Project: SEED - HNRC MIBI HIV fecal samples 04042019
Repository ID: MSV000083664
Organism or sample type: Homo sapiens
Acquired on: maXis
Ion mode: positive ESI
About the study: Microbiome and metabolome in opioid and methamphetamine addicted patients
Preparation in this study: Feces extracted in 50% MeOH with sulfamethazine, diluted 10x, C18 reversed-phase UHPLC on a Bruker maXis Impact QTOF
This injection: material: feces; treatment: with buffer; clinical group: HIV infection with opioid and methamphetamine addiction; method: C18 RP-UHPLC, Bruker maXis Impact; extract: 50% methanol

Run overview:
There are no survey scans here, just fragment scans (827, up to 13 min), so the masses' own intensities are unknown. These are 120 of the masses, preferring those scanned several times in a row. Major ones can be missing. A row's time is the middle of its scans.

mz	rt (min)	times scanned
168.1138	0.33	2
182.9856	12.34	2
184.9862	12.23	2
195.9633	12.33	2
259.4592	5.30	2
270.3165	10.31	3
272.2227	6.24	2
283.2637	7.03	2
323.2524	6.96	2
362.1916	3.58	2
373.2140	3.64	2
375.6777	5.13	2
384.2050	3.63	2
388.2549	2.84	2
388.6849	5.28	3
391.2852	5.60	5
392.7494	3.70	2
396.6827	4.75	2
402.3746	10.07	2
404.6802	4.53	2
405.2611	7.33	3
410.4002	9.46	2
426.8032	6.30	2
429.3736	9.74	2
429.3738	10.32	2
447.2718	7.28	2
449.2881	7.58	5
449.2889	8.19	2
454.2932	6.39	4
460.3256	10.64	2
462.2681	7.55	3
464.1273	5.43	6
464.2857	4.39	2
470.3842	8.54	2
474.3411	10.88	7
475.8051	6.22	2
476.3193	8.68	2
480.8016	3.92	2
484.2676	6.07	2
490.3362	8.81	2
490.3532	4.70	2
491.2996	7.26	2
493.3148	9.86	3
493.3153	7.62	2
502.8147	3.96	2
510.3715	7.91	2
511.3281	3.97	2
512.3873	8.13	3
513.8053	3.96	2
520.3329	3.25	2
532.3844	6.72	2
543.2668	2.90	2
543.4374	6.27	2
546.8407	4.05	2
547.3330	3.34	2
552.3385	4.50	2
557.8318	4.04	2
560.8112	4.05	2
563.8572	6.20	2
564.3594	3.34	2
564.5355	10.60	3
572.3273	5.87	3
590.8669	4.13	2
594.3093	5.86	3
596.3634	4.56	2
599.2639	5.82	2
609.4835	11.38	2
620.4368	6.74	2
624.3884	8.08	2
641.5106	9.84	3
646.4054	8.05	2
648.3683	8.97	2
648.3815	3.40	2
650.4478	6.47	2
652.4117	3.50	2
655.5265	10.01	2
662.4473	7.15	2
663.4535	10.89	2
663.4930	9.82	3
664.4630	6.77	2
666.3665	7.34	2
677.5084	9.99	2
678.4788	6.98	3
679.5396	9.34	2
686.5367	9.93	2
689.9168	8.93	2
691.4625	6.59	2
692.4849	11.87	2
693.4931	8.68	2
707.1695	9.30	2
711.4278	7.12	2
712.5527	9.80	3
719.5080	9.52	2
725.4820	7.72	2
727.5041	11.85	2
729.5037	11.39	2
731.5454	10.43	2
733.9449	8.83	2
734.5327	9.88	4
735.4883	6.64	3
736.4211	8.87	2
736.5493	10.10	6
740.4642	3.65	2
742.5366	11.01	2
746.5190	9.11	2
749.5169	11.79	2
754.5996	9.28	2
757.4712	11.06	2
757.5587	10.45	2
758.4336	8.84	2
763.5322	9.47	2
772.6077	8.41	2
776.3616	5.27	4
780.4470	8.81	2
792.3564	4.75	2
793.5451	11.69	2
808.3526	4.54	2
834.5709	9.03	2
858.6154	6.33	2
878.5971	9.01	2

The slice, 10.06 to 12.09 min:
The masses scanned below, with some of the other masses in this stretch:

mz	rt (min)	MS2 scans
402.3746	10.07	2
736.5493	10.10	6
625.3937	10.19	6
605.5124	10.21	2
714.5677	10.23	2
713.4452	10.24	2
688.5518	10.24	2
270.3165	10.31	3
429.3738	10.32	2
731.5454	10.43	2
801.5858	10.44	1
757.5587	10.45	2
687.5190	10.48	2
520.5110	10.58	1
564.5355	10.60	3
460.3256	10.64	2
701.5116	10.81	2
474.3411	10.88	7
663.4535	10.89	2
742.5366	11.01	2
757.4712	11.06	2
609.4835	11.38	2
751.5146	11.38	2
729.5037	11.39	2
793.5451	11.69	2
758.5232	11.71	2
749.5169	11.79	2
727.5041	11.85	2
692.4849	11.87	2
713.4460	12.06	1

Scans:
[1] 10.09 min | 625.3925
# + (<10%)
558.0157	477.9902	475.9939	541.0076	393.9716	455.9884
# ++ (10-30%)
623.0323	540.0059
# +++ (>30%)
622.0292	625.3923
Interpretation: Tentative composition C32H58NaO10+. This ion alone may not settle the call. Much of the strong signal is not assigned to this ion.

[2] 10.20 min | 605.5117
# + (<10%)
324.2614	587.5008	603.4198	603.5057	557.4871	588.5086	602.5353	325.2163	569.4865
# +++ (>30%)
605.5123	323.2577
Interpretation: Likely formula C36H70O5 ([M+Na]+, ion C36H70NaO5+). This ion alone may not settle the call. (p = 0.85).
Peaks:
- m/z 323.2577 C18H36NaO3+
- m/z 605.5123 precursor

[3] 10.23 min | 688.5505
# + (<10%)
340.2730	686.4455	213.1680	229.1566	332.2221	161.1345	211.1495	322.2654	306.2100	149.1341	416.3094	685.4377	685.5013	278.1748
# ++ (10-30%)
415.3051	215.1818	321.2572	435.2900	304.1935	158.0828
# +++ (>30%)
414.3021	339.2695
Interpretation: [M+H]+ of C42H73NO6; a weak lead is CCCCCCCCCCCCCCCC(=O)OC1CCC2(C)C(CCC3C2CC(O)C2(C)C(C(C)CCC(=O)NCC(=O)O)CCC32)C1 or something close to it. This scan alone may not settle the call. (p = 0.54).
Peaks:
- m/z 149.1341 C11H17+
- m/z 158.0828 C7H12NO3+
- m/z 211.1495 C16H19+
- m/z 304.1935 C18H26NO3+
- m/z 332.2221 C20H30NO3+
- m/z 339.2695 C24H35O+
- m/z 414.3021 C26H40NO3+

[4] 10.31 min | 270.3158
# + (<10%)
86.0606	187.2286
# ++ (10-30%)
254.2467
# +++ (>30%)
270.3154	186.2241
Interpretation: The ion is C18H40N+. This scan alone may not settle the call.

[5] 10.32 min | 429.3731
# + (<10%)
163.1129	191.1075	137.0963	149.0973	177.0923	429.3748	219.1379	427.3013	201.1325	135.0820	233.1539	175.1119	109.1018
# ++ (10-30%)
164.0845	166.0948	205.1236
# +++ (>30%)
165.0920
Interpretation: Likely formula C29H48O2 ([M+H]+, ion C29H49O2+). (p = 0.73). Likely class: Prenol lipids.
Peaks:
- m/z 137.0963 C9H13O+
- m/z 149.0973 C10H13O+
- m/z 163.1129 C11H15O+
- m/z 164.0845 C10H12O2+•
- m/z 165.0920 C10H13O2+
- m/z 177.0923 C11H13O2+
- m/z 191.1075 C12H15O2+
- m/z 205.1236 C13H17O2+
- m/z 429.3748 precursor

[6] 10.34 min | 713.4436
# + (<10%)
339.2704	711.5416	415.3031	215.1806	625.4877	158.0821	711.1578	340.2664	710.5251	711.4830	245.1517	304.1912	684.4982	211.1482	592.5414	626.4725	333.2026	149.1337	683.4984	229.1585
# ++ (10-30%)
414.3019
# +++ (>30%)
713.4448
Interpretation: Fragments with one fitting formula: 158.0821 C7H12NO3+, 149.1337 C11H17+. No formula scored well. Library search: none.

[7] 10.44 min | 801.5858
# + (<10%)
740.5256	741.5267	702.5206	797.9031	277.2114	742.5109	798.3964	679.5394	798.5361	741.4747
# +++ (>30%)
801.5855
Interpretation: Tentative composition C46H82NaO9+. This ion alone may not settle the call.

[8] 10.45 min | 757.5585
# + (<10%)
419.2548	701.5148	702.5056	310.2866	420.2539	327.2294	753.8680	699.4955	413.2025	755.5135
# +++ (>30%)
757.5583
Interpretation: Tentative composition C44H78NaO8+. This ion alone may not settle the call.

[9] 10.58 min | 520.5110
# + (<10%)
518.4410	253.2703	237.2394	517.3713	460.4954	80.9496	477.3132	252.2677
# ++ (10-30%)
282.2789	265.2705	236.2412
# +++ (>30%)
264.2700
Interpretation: Cer 18:1;O2/16:0, C34H67NO3, [M+H-H2O]+; ceramide by its class-specific fragments.
Peaks:
- m/z 264.2700 C18H34N+

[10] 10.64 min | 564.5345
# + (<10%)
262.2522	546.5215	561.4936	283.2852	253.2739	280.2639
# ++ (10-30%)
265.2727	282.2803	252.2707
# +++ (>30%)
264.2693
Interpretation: Lipid: Cer 18:1;O2/18:1 (C36H69NO3, [M+H]+).
Peaks:
- m/z 252.2707 C17H34N+
- m/z 264.2693 C18H34N+
- m/z 282.2803 C18H36NO+

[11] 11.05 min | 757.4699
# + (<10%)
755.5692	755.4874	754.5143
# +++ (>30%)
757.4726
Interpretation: Tentative composition C38H70NaO13+. This ion alone may not settle the call.

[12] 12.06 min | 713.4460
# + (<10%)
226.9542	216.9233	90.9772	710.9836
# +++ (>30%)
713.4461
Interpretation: Tentative composition C36H66NaO12+. This ion alone may not settle the call.

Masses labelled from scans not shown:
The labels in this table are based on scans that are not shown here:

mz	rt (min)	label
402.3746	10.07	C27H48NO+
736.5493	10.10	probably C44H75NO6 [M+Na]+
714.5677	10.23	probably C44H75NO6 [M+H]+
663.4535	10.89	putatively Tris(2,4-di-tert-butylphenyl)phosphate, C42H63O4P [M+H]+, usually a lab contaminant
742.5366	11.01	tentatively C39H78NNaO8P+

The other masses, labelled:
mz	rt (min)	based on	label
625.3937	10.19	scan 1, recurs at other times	tentatively C32H58NaO10+ (the spectrum may be mixed) (perhaps background, or a peak's tail)
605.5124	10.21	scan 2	probably C36H70O5 [M+Na]+
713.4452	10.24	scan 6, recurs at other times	no label (perhaps background, or a peak's tail)
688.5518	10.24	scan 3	tentatively CCCCCCCCCCCCCCCC(=O)OC1CCC2(C)C(CCC3C2CC(O)C2(C)C(C(C)CCC(=O)NCC(=O)O)CCC32)C1 or an isomer, C42H73NO6 [M+H]+
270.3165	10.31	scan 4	probably C18H40N+
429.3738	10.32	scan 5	probably C29H48O2 [M+H]+
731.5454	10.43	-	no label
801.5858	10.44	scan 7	tentatively C46H82NaO9+
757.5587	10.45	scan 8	tentatively C44H78NaO8+
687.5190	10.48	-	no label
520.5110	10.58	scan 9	Cer 18:1;O2/16:0, C34H67NO3 [M+H-H2O]+
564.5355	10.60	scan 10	Cer 18:1;O2/18:1, C36H69NO3 [M+H]+
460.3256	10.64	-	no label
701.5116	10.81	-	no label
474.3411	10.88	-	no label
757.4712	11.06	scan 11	tentatively C38H70NaO13+
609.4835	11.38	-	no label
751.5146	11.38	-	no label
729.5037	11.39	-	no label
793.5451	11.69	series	probably a PEG-type polymer or detergent, one of a series 44.026 Da apart in neutral mass
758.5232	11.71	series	probably a PEG-type polymer or detergent, one of a series 44.026 Da apart in neutral mass
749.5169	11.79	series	probably a PEG-type polymer or detergent, one of a series 44.026 Da apart in neutral mass
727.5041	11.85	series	probably a PEG-type polymer or detergent, one of a series 44.026 Da apart in neutral mass
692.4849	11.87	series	probably a PEG-type polymer or detergent, one of a series 44.026 Da apart in neutral mass
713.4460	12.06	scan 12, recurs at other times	tentatively C36H66NaO12+ (perhaps background, or a peak's tail)